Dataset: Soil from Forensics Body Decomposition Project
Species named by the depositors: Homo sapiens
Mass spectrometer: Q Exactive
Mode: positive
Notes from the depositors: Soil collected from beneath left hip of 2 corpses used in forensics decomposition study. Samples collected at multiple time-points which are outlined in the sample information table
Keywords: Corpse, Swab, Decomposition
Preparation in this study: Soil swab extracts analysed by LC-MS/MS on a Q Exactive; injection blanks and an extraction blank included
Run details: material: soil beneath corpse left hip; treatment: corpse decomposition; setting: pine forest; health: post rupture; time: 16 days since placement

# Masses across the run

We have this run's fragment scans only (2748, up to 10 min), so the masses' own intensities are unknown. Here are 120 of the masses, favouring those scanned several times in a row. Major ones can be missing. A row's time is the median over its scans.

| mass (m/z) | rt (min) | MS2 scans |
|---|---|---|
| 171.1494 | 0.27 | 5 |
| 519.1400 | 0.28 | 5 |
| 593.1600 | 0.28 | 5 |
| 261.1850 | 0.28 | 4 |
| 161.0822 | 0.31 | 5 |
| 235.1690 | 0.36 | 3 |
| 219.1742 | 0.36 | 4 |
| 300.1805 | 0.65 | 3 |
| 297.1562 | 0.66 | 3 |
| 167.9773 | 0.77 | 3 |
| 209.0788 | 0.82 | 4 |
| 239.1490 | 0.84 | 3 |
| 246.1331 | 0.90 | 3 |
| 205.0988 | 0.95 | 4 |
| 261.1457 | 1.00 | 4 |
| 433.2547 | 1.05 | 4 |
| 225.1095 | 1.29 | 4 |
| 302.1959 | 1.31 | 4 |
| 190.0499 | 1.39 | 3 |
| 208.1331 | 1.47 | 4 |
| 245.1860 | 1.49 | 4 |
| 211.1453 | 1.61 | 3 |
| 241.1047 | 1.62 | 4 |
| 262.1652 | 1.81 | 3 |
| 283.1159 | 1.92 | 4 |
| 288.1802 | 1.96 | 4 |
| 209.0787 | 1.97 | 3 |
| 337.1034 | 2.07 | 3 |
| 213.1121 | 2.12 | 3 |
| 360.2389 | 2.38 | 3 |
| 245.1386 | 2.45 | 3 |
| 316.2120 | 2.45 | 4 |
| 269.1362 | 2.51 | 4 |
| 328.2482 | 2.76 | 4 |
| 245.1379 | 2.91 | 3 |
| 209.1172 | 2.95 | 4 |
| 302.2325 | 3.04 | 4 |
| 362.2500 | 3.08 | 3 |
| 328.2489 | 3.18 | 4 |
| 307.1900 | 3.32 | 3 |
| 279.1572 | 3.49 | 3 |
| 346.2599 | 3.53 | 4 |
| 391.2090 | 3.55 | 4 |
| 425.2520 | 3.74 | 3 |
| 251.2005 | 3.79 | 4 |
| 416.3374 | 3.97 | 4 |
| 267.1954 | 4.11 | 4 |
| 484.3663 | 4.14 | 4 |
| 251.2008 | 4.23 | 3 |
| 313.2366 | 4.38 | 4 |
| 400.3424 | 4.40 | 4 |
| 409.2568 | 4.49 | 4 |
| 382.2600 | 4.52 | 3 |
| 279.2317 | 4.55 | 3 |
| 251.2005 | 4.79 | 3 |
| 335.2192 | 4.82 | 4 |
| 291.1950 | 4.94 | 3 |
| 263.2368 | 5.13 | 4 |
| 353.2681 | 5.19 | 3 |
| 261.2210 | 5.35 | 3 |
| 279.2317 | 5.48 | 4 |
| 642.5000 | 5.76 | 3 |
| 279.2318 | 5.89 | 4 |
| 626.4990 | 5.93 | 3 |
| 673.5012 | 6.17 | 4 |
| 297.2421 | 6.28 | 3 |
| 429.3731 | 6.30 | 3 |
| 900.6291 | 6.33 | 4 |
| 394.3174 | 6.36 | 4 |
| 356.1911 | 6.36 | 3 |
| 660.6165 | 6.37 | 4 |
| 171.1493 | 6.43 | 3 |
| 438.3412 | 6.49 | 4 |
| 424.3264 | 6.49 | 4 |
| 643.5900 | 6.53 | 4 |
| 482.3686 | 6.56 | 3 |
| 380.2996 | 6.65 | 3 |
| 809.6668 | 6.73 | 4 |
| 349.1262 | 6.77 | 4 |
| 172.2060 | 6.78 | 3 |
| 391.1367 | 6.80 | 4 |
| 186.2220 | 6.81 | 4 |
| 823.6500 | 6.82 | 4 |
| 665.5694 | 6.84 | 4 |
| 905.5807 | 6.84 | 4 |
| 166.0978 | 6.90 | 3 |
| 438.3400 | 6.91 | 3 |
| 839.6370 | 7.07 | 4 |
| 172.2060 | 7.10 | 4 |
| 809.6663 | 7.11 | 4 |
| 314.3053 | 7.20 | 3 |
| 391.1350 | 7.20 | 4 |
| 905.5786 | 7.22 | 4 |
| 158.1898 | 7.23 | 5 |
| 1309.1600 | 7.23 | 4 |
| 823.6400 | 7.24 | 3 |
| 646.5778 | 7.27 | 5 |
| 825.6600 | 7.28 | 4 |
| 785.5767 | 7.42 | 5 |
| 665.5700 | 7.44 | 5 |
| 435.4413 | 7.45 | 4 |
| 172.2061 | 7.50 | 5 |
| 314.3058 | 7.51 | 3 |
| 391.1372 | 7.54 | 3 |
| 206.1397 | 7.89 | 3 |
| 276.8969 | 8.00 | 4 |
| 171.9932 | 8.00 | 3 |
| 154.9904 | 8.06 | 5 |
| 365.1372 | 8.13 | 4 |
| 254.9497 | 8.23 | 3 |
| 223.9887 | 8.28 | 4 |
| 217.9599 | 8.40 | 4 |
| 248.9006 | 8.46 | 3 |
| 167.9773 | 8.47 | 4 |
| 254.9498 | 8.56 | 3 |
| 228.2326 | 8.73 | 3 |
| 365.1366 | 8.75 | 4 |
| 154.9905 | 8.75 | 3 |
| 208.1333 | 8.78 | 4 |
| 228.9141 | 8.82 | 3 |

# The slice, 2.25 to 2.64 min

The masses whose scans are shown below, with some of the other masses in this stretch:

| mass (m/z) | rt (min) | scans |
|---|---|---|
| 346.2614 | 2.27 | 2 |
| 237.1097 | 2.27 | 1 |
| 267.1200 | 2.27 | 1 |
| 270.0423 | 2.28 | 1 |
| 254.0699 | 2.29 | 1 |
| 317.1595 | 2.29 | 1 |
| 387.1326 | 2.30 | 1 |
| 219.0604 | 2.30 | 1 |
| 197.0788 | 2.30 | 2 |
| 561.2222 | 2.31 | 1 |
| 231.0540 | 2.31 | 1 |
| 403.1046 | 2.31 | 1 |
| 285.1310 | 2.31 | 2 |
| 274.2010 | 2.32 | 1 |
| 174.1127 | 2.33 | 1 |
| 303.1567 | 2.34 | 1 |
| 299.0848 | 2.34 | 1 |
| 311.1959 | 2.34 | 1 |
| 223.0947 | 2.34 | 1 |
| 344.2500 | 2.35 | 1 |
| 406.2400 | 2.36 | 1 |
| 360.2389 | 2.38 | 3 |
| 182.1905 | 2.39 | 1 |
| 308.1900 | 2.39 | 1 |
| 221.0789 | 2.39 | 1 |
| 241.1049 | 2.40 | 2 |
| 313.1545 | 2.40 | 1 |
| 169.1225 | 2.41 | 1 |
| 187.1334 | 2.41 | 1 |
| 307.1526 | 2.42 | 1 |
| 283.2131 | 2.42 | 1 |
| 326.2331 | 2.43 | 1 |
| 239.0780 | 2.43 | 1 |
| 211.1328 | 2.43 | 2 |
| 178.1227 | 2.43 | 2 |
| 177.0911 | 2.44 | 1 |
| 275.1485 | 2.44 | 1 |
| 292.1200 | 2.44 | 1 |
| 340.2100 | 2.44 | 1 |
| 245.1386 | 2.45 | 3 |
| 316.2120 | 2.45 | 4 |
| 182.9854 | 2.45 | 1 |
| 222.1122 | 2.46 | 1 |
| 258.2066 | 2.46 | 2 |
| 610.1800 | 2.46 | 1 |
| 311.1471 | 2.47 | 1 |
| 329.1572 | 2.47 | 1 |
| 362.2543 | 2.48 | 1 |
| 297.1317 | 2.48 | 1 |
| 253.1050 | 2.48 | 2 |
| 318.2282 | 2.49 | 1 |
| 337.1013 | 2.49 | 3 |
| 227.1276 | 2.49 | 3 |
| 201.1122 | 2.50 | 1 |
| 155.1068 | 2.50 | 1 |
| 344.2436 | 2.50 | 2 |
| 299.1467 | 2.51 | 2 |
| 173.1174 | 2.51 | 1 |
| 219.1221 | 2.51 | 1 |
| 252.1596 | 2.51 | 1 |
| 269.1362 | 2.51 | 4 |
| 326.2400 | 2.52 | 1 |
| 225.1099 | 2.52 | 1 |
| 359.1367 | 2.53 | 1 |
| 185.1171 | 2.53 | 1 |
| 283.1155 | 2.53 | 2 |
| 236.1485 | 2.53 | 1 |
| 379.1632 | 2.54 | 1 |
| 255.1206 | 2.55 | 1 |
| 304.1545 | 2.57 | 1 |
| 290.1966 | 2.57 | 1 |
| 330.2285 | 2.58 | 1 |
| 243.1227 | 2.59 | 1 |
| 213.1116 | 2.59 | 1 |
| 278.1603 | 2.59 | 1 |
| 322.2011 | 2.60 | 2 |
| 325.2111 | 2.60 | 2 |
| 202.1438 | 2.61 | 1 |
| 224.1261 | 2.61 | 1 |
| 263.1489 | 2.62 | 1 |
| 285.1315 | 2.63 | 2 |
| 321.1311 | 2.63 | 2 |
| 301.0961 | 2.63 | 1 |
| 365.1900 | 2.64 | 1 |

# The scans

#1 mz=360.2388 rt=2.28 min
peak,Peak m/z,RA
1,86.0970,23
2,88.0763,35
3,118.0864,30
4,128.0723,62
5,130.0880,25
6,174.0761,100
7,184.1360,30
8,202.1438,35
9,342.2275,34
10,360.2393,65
Best ion formula, uncertain: C18H34NO6+. A better scan would help confirm this.
Fragment ions: m/z 86.0970 C5H12N+; m/z 88.0763 C4H10NO+; m/z 118.0864 C5H12NO2+; m/z 174.0761 C7H12NO4+; m/z 202.1438 C10H20NO3+; m/z 342.2275 C18H32NO5+; m/z 360.2393 precursor

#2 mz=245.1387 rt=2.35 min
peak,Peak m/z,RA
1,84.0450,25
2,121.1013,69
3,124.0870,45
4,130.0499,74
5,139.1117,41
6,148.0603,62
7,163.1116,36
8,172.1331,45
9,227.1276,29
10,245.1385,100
The ion is C12H21O5+. Another ion of the same compound would help confirm this.

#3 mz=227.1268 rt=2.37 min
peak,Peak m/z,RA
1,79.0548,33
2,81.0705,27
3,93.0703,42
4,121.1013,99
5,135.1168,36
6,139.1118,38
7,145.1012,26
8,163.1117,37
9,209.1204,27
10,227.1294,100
C12H19O4+; most likely C12H18O4 as [M+H]+. No structure assigned.
Fragment ions: m/z 79.0548 C6H7+; m/z 81.0705 C6H9+; m/z 93.0703 C7H9+; m/z 139.1118 C9H15O+; m/z 145.1012 C11H13+; m/z 163.1117 C11H15O+; m/z 227.1294 precursor

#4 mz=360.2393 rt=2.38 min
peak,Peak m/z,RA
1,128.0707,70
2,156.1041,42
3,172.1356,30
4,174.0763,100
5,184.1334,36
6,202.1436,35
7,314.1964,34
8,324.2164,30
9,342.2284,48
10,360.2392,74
Best ion formula, uncertain: C18H34NO6+.

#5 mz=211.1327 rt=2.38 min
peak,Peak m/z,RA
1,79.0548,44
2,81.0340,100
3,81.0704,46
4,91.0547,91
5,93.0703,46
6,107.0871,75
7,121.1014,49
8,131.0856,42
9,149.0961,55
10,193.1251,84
The ion is C12H19O3+.
Fragment ions: m/z 79.0548 C6H7+; m/z 81.0340 C5H5O+; m/z 81.0704 C6H9+; m/z 91.0547 C7H7+; m/z 93.0703 C7H9+; m/z 131.0856 C10H11+; m/z 149.0961 C10H13O+

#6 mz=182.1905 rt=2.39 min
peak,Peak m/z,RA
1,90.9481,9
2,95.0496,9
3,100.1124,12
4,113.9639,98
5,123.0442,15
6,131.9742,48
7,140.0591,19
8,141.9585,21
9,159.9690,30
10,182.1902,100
The ion is C12H24N+. Much of the strong signal is not assigned to this ion.

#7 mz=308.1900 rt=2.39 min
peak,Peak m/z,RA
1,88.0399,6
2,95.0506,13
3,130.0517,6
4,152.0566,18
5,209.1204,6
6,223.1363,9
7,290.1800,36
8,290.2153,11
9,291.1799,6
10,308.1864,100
Neutral losses: H2O to 290.1800. Small ions: 88.0399 C3H6NO2+.

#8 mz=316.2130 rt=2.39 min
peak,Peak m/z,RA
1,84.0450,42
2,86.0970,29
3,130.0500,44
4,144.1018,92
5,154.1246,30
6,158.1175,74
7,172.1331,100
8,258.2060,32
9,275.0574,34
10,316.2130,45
Best ion formula, uncertain: C16H30NO5+. A better scan would help confirm this.
Fragment ions: m/z 84.0450 C4H6NO+; m/z 86.0970 C5H12N+; m/z 130.0500 C5H8NO3+; m/z 144.1018 C7H14NO2+; m/z 158.1175 C8H16NO2+; m/z 172.1331 C9H18NO2+; m/z 258.2060 C14H28NO3+; m/z 316.2130 precursor

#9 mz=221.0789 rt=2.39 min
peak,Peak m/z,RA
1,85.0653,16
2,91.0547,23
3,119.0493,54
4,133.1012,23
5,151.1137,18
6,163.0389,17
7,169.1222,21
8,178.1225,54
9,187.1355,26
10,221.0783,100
The ion is C10H14NaO4+. A better scan would help confirm this.

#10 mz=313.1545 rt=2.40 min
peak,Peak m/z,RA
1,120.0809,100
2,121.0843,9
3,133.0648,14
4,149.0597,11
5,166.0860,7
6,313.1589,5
[M+H]+ of C18H20N2O3: Phe-Phe, NC(Cc1ccccc1)C(=O)NC(Cc1ccccc1)C(=O)O, or an isomer much like it. Likely class: Carboxylic acids and derivatives.
Fragment ions: m/z 120.0809 C8H10N+; m/z 133.0648 C9H9O+; m/z 149.0597 C9H9O2+; m/z 166.0860 C9H12NO2+

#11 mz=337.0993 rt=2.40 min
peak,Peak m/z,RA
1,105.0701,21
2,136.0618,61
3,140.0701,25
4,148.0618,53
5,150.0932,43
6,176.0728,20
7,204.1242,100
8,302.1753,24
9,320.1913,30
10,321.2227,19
Small ions: 148.0618 C6H6N5+, 136.0618 C5H6N5+, 105.0701 C8H9+.

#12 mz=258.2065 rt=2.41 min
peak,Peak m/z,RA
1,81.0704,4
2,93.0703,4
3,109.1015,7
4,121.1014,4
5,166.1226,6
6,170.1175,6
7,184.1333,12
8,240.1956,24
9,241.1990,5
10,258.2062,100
The ion is C14H28NO3+.
Fragment ions: m/z 81.0704 C6H9+; m/z 93.0703 C7H9+; m/z 109.1015 C8H13+; m/z 170.1175 C9H16NO2+; m/z 184.1333 C10H18NO2+; m/z 240.1956 C14H26NO2+; m/z 258.2062 precursor

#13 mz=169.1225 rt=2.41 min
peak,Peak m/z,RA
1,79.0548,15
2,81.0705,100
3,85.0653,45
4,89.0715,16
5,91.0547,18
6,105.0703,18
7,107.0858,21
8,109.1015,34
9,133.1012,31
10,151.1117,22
The ion is C10H17O2+.
Fragment ions: m/z 79.0548 C6H7+; m/z 81.0705 C6H9+; m/z 85.0653 C5H9O+; m/z 91.0547 C7H7+; m/z 105.0703 C8H9+; m/z 107.0858 C8H11+; m/z 109.1015 C8H13+; m/z 151.1117 C10H15O+

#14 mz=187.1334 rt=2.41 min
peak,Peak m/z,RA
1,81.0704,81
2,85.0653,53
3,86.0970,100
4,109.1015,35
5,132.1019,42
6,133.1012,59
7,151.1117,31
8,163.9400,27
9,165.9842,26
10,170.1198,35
Neutral losses: 2 H2O to 151.1117. Small ions: 132.1019 C6H14NO2+, 109.1015 C8H13+, 85.0653 C5H9O+, 81.0704 C6H9+.

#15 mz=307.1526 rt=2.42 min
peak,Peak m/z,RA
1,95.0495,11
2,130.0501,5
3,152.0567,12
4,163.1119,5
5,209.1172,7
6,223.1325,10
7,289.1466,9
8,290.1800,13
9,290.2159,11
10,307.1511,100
Best ion formula, uncertain: C15H24NaO5+. A better scan would help confirm this.

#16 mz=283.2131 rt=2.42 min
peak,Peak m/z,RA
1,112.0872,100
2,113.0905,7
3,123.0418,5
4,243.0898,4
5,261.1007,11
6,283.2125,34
Small ions: 112.0872 C5H10N3+. Ranked ion formulas (unconfirmed): C14H27N4O2+ 0.77. The first would be C14H26N4O2 as [M+H]+.

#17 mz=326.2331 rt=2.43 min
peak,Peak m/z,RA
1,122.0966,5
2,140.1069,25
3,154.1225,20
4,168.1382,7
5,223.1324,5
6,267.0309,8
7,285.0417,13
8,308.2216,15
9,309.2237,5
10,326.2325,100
The ion is C18H32NO4+.
Fragment ions: m/z 122.0966 C8H12N+; m/z 140.1069 C8H14NO+; m/z 154.1225 C9H16NO+; m/z 168.1382 C10H18NO+; m/z 223.1324 C13H19O3+; m/z 308.2216 C18H30NO3+; m/z 326.2325 precursor

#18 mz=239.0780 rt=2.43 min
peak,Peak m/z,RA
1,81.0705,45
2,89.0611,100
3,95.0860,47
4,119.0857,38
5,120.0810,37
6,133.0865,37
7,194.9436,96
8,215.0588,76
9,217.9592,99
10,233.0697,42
Small ions: 120.0810 C8H10N+, 119.0857 C9H11+, 81.0705 C6H9+.

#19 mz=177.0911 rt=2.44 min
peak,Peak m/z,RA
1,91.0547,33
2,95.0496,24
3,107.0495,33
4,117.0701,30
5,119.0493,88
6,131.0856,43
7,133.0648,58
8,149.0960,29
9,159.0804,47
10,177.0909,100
The ion is C11H13O2+.
Fragment ions: m/z 91.0547 C7H7+; m/z 95.0496 C6H7O+; m/z 107.0495 C7H7O+; m/z 117.0701 C9H9+; m/z 119.0493 C8H7O+; m/z 131.0856 C10H11+; m/z 133.0648 C9H9O+; m/z 149.0960 C10H13O+; m/z 159.0804 C11H11O+; m/z 177.0909 precursor

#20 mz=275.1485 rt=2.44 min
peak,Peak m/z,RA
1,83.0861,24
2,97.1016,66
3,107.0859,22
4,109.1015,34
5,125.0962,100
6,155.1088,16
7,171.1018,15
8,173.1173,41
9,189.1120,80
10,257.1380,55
C13H23O6+; most likely C13H22O6 as [M+H]+. No structure assigned.
Fragment ions: m/z 83.0861 C6H11+; m/z 97.1016 C7H13+; m/z 107.0859 C8H11+; m/z 109.1015 C8H13+; m/z 125.0962 C8H13O+; m/z 171.1018 C9H15O3+; m/z 173.1173 C9H17O3+; m/z 189.1120 C9H17O4+; m/z 257.1380 C13H21O5+

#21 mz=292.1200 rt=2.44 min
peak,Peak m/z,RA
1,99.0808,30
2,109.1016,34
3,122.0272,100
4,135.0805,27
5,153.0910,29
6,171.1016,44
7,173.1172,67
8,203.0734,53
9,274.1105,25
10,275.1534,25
C12H22NO5S+; most likely C12H21NO5S as [M+H]+. No structure assigned. Likely class: Carboxylic acids and derivatives.
Fragment ions: m/z 99.0808 C6H11O+; m/z 109.1016 C8H13+; m/z 122.0272 C3H8NO2S+; m/z 135.0805 C9H11O+; m/z 153.0910 C9H13O2+; m/z 171.1016 C9H15O3+; m/z 173.1172 C9H17O3+; m/z 203.0734 C9H15O3S+; m/z 274.1105 C12H20NO4S+

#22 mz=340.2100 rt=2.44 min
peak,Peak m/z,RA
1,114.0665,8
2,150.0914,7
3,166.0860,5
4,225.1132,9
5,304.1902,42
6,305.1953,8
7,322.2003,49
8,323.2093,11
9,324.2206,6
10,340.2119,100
Best ion formula, uncertain: C16H31NNaO5+. Another ion of the same compound would help confirm this.

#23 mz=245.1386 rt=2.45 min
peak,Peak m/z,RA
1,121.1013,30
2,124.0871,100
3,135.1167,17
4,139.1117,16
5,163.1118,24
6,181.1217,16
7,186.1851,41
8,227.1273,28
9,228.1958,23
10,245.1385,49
The ion is C12H21O5+. Another ion of the same compound would help confirm this.

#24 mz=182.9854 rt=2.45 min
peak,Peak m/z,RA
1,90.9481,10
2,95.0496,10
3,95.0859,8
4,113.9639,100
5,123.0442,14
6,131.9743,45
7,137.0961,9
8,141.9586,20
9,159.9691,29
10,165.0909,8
Likely iron adduct ion: FeC5H7N2O2+. A better scan would help confirm this.

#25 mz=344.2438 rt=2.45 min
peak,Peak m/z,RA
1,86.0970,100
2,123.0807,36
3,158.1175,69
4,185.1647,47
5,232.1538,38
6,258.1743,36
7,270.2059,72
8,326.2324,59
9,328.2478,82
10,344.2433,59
Best ion formula, uncertain: C18H34NO5+.
Fragment ions: m/z 86.0970 C5H12N+; m/z 123.0807 C8H11O+; m/z 158.1175 C8H16NO2+; m/z 232.1538 C11H22NO4+; m/z 270.2059 C15H28NO3+; m/z 326.2324 C18H32NO4+; m/z 344.2433 precursor

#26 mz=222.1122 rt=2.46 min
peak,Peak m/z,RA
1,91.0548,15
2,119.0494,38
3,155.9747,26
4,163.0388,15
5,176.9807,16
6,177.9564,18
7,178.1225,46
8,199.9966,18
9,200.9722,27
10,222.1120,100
The ion is C12H16NO3+.

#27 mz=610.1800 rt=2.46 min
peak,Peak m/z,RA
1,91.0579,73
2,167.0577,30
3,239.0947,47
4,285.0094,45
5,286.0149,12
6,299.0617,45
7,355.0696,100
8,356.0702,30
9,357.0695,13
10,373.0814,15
Reads as siloxane background ion.

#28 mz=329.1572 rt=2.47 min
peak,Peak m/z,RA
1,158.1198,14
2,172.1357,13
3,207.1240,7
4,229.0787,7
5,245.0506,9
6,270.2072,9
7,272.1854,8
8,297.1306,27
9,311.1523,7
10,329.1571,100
Neutral losses: CH4O to 297.1306.

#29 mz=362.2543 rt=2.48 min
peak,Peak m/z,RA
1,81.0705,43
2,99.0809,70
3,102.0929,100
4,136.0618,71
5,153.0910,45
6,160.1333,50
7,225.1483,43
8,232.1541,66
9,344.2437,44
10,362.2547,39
Neutral losses: H2O to 344.2437. Small ions: 160.1333 C8H18NO2+, 136.0618 C5H6N5+, 99.0809 C6H11O+, 81.0705 C6H9+.

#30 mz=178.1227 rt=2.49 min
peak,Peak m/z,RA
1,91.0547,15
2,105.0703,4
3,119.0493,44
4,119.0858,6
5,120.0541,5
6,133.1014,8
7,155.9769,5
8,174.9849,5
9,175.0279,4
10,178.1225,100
The ion is C11H16NO+.
Fragment ions: m/z 91.0547 C7H7+; m/z 105.0703 C8H9+; m/z 119.0493 C8H7O+; m/z 119.0858 C9H11+; m/z 178.1225 precursor

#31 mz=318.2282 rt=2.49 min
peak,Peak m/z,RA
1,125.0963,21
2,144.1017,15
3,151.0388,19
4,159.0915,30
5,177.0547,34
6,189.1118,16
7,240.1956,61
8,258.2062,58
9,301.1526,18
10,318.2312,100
Small ions: 159.0915 C10H11N2+, 144.1017 C7H14NO2+, 125.0963 C8H13O+.

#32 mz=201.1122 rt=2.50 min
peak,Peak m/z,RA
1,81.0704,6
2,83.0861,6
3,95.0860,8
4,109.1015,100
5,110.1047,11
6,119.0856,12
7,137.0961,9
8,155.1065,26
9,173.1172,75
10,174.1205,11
The ion is C10H17O4+.
Fragment ions: m/z 81.0704 C6H9+; m/z 83.0861 C6H11+; m/z 95.0860 C7H11+; m/z 109.1015 C8H13+; m/z 119.0856 C9H11+; m/z 137.0961 C9H13O+; m/z 155.1065 C9H15O2+; m/z 173.1172 C9H17O3+

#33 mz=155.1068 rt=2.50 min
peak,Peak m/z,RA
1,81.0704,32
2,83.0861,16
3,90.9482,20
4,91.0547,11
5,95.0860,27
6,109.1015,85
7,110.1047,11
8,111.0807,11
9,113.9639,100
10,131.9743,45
The ion is C9H15O2+. May be an in-source fragment.
Fragment ions: m/z 81.0704 C6H9+; m/z 83.0861 C6H11+; m/z 91.0547 C7H7+; m/z 95.0860 C7H11+; m/z 109.1015 C8H13+; m/z 111.0807 C7H11O+

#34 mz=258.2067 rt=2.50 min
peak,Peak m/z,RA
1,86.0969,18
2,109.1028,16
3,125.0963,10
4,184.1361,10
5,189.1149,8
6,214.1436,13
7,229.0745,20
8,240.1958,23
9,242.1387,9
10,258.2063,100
Best ion formula, uncertain: C14H28NO3+.

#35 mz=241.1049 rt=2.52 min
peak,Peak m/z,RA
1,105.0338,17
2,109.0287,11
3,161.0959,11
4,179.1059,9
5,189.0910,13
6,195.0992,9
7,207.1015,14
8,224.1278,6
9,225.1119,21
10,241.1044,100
The ion is C10H18NaO5+. Another ion of the same compound would help confirm this.

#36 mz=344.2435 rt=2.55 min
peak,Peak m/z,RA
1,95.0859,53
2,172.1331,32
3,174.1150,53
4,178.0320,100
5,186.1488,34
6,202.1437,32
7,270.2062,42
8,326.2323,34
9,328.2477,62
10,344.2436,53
Best ion formula, uncertain: C18H34NO5+.
Fragment ions: m/z 95.0859 C7H11+; m/z 172.1331 C9H18NO2+; m/z 186.1488 C10H20NO2+; m/z 202.1437 C10H20NO3+; m/z 270.2062 C15H28NO3+; m/z 326.2323 C18H32NO4+; m/z 344.2436 precursor

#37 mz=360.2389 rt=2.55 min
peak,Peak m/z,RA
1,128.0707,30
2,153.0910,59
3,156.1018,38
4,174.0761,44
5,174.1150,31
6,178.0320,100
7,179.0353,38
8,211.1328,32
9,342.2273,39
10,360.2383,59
Best ion formula, uncertain: C18H34NO6+. A better scan would help confirm this.
Fragment ions: m/z 128.0707 C6H10NO2+; m/z 153.0910 C9H13O2+; m/z 156.1018 C8H14NO2+; m/z 174.0761 C7H12NO4+; m/z 211.1328 C12H19O3+; m/z 342.2273 C18H32NO5+; m/z 360.2383 precursor

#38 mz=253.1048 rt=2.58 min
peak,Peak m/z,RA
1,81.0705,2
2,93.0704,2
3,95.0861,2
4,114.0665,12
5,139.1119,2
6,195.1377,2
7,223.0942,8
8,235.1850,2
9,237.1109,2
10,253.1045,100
The ion is C11H18NaO5+. Another ion of the same compound would help confirm this.

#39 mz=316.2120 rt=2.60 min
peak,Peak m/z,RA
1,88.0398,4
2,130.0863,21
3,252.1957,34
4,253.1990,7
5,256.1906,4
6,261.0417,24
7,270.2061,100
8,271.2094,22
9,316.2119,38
C16H30NO5+; most likely C16H29NO5 as [M+H]+. No structure assigned. Likely class: Carboxylic acids and derivatives.
Fragment ions: m/z 88.0398 C3H6NO2+; m/z 130.0863 C6H12NO2+; m/z 252.1957 C15H26NO2+; m/z 256.1906 C14H26NO3+; m/z 270.2061 C15H28NO3+; m/z 316.2119 precursor

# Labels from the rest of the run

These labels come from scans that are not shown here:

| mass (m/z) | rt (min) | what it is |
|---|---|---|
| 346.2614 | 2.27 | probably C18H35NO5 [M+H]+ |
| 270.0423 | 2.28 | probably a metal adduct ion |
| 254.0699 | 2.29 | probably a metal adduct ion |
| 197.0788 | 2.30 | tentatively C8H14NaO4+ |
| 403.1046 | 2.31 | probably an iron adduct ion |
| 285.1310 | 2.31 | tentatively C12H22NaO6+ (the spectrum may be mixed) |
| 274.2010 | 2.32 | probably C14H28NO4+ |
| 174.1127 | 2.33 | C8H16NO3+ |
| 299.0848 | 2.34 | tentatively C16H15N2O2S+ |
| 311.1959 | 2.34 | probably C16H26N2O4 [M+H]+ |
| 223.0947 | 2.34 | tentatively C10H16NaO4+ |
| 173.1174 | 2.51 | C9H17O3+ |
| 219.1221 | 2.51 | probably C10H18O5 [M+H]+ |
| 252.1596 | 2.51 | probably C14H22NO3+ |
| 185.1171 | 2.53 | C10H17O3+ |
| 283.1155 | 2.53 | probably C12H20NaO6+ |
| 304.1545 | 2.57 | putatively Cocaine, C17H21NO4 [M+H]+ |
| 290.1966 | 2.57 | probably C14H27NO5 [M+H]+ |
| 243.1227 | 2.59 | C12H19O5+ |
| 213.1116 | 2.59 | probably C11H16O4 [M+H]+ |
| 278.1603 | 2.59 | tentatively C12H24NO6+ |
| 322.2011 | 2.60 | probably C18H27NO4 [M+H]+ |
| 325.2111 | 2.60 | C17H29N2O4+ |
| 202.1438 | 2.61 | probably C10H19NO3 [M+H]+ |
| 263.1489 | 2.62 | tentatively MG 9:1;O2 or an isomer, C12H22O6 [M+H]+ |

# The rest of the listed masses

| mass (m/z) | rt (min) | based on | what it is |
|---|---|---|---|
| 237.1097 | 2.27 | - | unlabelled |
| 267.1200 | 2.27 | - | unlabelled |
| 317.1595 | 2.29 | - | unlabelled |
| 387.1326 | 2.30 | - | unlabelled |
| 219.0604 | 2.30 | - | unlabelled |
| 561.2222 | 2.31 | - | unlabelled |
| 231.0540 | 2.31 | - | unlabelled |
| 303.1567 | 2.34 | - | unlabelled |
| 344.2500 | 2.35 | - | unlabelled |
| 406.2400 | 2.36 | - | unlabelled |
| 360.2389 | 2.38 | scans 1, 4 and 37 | tentatively C18H34NO6+ |
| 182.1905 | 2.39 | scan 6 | probably C12H24N+ (the spectrum may be mixed) |
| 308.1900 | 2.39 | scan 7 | unlabelled |
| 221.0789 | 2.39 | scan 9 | probably C10H14NaO4+ |
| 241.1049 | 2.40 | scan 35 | probably C10H18NaO5+ |
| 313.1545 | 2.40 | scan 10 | Phe-Phe or an isomer, C18H20N2O3 [M+H]+ |
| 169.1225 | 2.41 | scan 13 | C10H17O2+ |
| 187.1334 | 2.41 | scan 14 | unlabelled |
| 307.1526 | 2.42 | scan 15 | tentatively C15H24NaO5+ |
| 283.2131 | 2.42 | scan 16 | unlabelled |
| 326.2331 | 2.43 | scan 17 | C18H32NO4+ |
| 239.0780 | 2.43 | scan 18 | unlabelled |
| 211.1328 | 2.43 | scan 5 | C12H19O3+ |
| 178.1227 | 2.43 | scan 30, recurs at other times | C11H16NO+ (perhaps background, or a peak's tail) |
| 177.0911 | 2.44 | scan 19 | C11H13O2+ |
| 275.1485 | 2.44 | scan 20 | probably C13H22O6 [M+H]+ |
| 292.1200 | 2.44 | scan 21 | probably C12H21NO5S [M+H]+ |
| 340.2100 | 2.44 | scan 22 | tentatively C16H31NNaO5+ |
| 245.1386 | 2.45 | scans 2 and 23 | probably C12H21O5+ |
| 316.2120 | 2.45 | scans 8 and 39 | probably C16H29NO5 [M+H]+ |
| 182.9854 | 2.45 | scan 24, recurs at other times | probably an iron adduct ion (perhaps background, or a peak's tail) |
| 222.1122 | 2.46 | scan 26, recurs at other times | probably C12H16NO3+ (perhaps background, or a peak's tail) |
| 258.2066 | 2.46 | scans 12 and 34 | C14H28NO3+ |
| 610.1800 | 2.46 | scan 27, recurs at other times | probably a siloxane background ion (perhaps background, or a peak's tail) |
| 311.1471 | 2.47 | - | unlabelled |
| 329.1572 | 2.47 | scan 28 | unlabelled |
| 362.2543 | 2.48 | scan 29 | unlabelled |
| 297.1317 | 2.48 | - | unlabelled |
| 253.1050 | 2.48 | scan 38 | probably C11H18NaO5+ |
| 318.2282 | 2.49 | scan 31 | unlabelled |
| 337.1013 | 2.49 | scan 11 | unlabelled |
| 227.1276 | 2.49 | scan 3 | probably C12H18O4 [M+H]+ |
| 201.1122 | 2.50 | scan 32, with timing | probably [M+H-H2O]+ of the molecule that gives 219.1221 (C10H18O5) |
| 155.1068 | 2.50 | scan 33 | C9H15O2+ |
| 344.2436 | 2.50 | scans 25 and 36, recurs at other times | tentatively C18H34NO5+ (perhaps background, or a peak's tail) |
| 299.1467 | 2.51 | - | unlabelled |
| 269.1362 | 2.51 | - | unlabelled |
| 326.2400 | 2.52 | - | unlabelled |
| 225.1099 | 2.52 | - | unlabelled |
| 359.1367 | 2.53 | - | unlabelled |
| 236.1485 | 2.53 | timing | probably [M+NH4]+ of the molecule that gives 219.1221 (C10H18O5) |
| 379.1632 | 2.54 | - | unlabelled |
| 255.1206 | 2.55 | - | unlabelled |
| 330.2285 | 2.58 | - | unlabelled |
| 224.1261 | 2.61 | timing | probably [M+Na]+ of the molecule that gives 202.1438 (C10H19NO3) |
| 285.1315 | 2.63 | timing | probably [M+Na]+ of the molecule that gives 263.1489 (tentatively MG 9:1;O2 or an isomer) |
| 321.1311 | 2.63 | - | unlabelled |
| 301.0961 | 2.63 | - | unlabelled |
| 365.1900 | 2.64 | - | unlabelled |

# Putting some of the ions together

- At 2.51 min, 3 masses probably come from one molecule, C10H18O5: 219.1221 [M+H]+, 236.1485 [M+NH4]+ and 201.1122 [M+H-H2O]+.
- At 2.61 min, 2 masses probably come from one molecule, C10H19NO3: 202.1438 [M+H]+ and 224.1261 [M+Na]+.
- At 2.62 min, 2 masses probably come from one molecule, tentatively MG 9:1;O2 or an isomer (C12H22O6): 263.1489 [M+H]+ and 285.1315 [M+Na]+.